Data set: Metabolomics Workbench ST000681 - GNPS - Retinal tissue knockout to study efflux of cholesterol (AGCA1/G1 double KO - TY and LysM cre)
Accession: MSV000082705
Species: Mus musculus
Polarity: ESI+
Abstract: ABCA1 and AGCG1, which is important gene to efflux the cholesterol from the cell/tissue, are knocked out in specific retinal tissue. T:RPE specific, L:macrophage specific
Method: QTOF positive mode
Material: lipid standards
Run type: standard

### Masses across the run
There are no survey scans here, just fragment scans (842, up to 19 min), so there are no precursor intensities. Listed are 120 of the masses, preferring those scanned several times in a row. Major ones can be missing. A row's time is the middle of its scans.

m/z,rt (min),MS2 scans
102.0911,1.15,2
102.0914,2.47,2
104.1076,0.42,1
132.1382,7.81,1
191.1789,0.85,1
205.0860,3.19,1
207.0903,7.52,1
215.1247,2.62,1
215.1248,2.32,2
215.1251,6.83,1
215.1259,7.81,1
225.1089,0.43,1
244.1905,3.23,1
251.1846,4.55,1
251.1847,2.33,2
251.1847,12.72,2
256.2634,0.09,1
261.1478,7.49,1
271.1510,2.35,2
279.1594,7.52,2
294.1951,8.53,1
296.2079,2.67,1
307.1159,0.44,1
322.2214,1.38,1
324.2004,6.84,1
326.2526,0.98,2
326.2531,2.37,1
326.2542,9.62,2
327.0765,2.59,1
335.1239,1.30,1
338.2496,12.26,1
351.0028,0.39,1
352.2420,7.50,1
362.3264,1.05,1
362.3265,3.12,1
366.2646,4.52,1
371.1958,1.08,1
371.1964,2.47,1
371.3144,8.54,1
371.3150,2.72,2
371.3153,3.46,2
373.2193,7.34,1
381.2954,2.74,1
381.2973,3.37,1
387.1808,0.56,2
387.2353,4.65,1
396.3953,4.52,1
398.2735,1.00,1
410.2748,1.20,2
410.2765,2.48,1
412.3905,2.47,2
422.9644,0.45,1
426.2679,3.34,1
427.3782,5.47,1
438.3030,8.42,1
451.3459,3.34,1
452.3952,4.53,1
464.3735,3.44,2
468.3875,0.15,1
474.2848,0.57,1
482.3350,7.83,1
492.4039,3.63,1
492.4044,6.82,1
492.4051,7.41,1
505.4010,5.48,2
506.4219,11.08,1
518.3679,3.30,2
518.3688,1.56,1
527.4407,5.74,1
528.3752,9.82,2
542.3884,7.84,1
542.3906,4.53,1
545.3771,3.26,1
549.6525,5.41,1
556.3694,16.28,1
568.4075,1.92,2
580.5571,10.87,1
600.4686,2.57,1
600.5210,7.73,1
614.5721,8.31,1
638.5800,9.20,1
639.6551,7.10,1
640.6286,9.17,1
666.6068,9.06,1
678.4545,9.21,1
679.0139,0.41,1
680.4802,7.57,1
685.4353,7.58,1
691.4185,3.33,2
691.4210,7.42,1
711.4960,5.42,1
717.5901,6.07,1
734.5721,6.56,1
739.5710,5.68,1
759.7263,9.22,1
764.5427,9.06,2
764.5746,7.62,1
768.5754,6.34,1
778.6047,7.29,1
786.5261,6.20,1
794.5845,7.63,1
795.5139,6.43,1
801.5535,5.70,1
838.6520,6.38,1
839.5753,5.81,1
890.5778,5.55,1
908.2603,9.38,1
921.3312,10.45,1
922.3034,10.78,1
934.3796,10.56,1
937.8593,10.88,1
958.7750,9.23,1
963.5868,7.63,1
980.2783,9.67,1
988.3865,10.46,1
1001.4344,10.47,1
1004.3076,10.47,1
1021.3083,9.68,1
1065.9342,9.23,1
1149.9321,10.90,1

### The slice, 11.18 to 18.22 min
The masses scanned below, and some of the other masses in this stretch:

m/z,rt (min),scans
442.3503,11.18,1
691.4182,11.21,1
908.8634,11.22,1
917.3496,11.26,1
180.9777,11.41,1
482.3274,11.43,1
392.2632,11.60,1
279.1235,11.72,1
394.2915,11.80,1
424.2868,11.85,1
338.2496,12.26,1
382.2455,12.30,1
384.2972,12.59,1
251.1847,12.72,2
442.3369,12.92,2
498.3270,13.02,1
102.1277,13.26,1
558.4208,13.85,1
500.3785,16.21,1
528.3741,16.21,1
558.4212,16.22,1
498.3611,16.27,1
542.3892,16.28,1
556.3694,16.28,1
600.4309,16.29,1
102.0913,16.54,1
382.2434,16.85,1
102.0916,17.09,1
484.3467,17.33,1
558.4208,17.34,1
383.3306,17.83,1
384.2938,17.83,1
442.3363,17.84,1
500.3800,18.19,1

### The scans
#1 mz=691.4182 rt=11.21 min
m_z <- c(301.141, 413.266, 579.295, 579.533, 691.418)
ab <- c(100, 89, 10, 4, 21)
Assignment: Peaks explained: 579.295 C32H44NaO8+, 301.141 C16H22NaO4+. Ion formula probably C40H60NaO8+.

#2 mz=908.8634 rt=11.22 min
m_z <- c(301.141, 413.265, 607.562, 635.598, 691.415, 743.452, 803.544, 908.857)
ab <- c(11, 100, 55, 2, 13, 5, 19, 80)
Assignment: [M+NH4]+ of TG 54:0, C57H110O6 (rule-based lipid annotation). Sum composition; the individual chains are not resolved.

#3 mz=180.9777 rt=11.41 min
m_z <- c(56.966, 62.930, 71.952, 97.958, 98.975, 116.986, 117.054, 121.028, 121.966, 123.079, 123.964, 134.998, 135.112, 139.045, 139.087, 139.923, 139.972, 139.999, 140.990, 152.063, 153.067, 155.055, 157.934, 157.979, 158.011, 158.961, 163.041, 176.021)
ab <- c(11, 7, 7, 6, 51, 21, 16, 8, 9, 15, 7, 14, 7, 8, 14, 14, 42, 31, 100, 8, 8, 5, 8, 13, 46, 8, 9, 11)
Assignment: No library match. No formula scored well.

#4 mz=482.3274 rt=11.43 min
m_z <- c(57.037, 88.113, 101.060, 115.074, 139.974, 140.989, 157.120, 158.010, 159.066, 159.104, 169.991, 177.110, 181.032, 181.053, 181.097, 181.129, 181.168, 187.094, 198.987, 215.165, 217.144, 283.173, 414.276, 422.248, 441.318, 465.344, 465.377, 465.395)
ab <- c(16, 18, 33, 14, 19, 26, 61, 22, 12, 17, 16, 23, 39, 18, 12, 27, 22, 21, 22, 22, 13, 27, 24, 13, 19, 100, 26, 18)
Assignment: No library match. No formula scored well. Fragments with one fitting formula: 101.060 C5H9O2+, 88.113 C5H14N+.

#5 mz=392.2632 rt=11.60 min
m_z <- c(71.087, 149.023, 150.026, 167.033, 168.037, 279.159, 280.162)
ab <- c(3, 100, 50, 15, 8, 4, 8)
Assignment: Ion formula probably C19H38NO7+. The call may need more than this one scan.

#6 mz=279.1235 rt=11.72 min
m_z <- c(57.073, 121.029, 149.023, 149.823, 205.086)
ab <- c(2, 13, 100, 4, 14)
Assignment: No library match. Tentative formulas, best first: C15H19O5+, score 0.56. If right, neutral C15H18O5, [M+H]+.

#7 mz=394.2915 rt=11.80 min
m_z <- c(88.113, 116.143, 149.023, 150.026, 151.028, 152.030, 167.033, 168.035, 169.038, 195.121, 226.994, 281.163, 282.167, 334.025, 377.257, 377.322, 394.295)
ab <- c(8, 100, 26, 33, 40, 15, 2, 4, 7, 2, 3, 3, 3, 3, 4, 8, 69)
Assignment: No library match. No formula scored well. Fragments with one fitting formula: 116.143 C7H18N+, 88.113 C5H14N+.

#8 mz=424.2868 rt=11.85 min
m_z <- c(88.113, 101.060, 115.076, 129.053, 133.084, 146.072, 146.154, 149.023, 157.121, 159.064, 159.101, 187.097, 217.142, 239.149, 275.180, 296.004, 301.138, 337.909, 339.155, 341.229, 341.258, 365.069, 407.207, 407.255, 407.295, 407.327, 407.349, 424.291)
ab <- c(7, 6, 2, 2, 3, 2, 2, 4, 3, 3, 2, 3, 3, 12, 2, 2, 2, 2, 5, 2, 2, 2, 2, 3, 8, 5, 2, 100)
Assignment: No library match. No formula scored well. Fragments with one fitting formula: 146.154 C8H20NO+, 115.076 C6H11O2+, 101.060 C5H9O2+, 88.113 C5H14N+.

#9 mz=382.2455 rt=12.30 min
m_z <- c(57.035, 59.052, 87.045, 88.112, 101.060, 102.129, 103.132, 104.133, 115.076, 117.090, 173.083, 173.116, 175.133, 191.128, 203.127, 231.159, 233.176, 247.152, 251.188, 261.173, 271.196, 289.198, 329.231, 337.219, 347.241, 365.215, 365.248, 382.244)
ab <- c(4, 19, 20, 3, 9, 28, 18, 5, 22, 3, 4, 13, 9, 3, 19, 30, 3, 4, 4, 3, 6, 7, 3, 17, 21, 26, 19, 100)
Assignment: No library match. No formula scored well. Fragments with one fitting formula: 115.076 C6H11O2+, 102.129 C6H16N+, 88.112 C5H14N+, 87.045 C4H7O2+.

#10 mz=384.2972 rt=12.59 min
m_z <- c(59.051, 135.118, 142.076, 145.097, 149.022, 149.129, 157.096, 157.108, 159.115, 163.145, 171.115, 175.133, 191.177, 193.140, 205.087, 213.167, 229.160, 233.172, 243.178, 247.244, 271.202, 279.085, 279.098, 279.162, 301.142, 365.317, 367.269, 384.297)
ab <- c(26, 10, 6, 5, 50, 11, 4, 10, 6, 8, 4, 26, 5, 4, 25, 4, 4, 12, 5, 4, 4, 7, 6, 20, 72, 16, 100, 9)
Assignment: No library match. No formula scored well. Precursor loses NH3 to 367.269. Fragments with one fitting formula: 157.108 C6H13N4O+.

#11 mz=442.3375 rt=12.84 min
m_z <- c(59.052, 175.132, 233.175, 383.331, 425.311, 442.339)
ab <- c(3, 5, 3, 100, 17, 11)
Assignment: Composition C21H48NO8+; not identified further. A better scan would help confirm this. Much of the strong signal is not assigned to this ion.

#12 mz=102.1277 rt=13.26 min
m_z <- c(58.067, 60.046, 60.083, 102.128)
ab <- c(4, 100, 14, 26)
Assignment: Ion formula probably C6H16N+. Much of the strong signal is not assigned to this ion.

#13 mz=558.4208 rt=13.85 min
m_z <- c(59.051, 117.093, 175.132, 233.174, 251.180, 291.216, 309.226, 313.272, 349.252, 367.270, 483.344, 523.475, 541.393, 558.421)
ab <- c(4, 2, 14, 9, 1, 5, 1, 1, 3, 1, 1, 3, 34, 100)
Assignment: Assigned ions: 541.393 C27H57O10+, 291.216 C15H31O5+, 233.174 C12H25O4+, 175.132 C9H19O3+. [M+NH4]+ of C27H56O10; probably PPG (9), CC(O)COC(C)COC(C)COC(C)COC(C)COC(C)COC(C)COC(C)COC(C)CO or a near isomer.
Structure candidates for C27H56O10 [M+NH4]+, most likely first:
  PPG (9), CC(O)COC(C)COC(C)COC(C)COC(C)COC(C)COC(C)COC(C)COC(C)CO: 0.33
  none of these: 0.67

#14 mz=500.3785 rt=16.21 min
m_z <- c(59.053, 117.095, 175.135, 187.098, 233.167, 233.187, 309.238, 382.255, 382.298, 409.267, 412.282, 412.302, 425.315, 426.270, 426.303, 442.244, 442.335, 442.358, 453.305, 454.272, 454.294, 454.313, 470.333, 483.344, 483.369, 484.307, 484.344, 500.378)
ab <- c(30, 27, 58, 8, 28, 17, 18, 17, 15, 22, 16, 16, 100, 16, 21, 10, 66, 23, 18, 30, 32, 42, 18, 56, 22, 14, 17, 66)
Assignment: Ion formula probably C24H54NO9+. The call may need more than this one scan.

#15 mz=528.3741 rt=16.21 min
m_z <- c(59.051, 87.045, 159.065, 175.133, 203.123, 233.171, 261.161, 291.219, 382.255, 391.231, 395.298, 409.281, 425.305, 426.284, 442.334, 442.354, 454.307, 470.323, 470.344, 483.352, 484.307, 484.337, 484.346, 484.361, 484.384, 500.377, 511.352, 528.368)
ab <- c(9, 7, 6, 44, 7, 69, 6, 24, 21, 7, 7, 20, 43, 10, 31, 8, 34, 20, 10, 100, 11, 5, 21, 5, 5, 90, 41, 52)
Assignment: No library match. No formula scored well. Precursor loses CO to 500.377, CH3NO to 483.352.

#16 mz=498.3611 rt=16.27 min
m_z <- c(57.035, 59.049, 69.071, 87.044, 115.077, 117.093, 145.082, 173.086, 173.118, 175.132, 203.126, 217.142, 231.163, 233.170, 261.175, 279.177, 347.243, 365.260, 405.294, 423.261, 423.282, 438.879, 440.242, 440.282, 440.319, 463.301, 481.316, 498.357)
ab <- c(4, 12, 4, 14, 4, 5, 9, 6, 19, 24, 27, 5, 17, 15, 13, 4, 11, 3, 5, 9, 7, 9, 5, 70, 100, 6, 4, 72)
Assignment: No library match. No formula scored well. Fragments with one fitting formula: 87.044 C4H7O2+, 59.049 C3H7O+.

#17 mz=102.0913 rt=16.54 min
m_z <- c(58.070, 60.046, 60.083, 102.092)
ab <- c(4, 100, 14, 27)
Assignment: Ion formula probably C5H12NO+. Much of the strong signal is not assigned to this ion.

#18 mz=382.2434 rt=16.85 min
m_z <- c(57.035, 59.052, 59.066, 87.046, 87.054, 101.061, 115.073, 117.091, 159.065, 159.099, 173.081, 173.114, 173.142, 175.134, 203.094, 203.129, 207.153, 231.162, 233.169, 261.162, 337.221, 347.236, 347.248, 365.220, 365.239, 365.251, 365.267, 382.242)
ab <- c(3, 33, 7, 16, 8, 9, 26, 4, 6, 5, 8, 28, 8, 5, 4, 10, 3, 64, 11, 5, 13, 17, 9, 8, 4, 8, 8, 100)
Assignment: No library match. No formula scored well. Precursor loses CH3NO to 337.221. Fragments with one fitting formula: 117.091 C6H13O2+.

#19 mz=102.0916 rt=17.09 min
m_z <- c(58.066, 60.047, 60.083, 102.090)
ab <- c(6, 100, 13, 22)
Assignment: Ion formula probably C5H12NO+. Much of the strong signal is not assigned to this ion.

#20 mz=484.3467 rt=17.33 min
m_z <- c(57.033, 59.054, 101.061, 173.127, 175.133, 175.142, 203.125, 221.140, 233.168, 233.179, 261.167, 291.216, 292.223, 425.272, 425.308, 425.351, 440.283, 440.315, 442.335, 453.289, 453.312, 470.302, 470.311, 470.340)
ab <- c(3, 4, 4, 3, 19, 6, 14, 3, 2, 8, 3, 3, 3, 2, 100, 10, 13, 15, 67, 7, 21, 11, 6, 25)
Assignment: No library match. Tentative formulas, best first: C27H50NO4S+, score 0.09. Precursor loses C2H2O to 442.335.

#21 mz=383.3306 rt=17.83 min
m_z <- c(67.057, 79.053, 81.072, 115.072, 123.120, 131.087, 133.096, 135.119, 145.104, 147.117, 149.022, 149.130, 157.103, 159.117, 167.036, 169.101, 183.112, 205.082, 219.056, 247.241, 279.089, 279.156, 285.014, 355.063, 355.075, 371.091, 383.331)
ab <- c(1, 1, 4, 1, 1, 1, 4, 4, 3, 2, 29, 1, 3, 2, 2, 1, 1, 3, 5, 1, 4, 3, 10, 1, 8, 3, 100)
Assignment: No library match. No formula scored well. Fragments with one fitting formula: 159.117 C12H15+, 147.117 C11H15+.

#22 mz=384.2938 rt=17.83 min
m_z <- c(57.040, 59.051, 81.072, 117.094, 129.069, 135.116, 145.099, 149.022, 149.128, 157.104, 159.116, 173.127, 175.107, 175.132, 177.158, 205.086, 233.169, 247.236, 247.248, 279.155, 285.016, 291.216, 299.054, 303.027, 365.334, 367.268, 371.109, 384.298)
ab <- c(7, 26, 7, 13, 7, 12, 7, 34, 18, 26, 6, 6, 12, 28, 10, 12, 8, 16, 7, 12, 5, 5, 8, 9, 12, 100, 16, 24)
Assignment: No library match. No formula scored well. Precursor loses NH3 to 367.268. Fragments with one fitting formula: 159.116 C12H15+, 149.128 C6H17N2O2+, 135.116 C10H15+.

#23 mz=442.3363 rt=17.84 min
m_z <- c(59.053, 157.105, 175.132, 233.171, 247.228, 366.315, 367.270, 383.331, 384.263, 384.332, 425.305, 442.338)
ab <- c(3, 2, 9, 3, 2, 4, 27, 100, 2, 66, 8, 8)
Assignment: Ion formula probably C21H48NO8+. A better scan would help confirm this. Much of the strong signal is not assigned to this ion.

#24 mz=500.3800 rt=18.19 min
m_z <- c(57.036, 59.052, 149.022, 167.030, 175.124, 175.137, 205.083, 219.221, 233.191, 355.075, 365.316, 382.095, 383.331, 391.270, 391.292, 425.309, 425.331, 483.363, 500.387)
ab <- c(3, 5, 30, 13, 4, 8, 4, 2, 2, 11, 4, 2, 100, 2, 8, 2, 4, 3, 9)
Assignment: Ion formula probably C24H54NO9+. The call may need more than this one scan. Much of the strong signal is not assigned to this ion.

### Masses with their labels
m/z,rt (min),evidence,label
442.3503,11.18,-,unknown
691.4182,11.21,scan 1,tentatively C40H60NaO8+
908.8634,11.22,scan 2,"TG 54:0, C57H110O6 [M+NH4]+"
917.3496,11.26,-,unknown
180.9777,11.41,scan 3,unknown
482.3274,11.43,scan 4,unknown
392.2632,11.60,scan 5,tentatively C19H38NO7+
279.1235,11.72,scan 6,unknown
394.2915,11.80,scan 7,unknown
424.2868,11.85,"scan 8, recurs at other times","unknown (perhaps background, or a peak's tail)"
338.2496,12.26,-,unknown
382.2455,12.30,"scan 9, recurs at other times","unknown (perhaps background, or a peak's tail)"
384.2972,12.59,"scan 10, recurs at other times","unknown (perhaps background, or a peak's tail)"
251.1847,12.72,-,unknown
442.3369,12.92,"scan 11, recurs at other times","probably C21H48NO8+ (the spectrum may be mixed) (perhaps background, or a peak's tail)"
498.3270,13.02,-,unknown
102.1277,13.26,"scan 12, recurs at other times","tentatively C6H16N+ (the spectrum may be mixed) (perhaps background, or a peak's tail)"
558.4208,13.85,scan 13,"likely PPG (9) or an isomer, C27H56O10 [M+NH4]+, usually a lab contaminant"
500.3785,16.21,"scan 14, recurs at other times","tentatively C24H54NO9+ (perhaps background, or a peak's tail)"
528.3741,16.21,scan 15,unknown
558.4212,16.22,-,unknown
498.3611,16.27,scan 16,unknown
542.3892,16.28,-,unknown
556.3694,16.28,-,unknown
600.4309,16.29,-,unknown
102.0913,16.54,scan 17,tentatively C5H12NO+ (the spectrum may be mixed)
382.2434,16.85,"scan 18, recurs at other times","unknown (perhaps background, or a peak's tail)"
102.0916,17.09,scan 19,tentatively C5H12NO+ (the spectrum may be mixed)
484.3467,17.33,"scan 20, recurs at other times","unknown (perhaps background, or a peak's tail)"
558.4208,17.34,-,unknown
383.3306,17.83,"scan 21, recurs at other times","unknown (perhaps background, or a peak's tail)"
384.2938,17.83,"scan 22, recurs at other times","unknown (perhaps background, or a peak's tail)"
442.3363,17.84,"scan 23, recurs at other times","tentatively C21H48NO8+ (the spectrum may be mixed) (perhaps background, or a peak's tail)"
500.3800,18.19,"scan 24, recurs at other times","tentatively C24H54NO9+ (the spectrum may be mixed) (perhaps background, or a peak's tail)"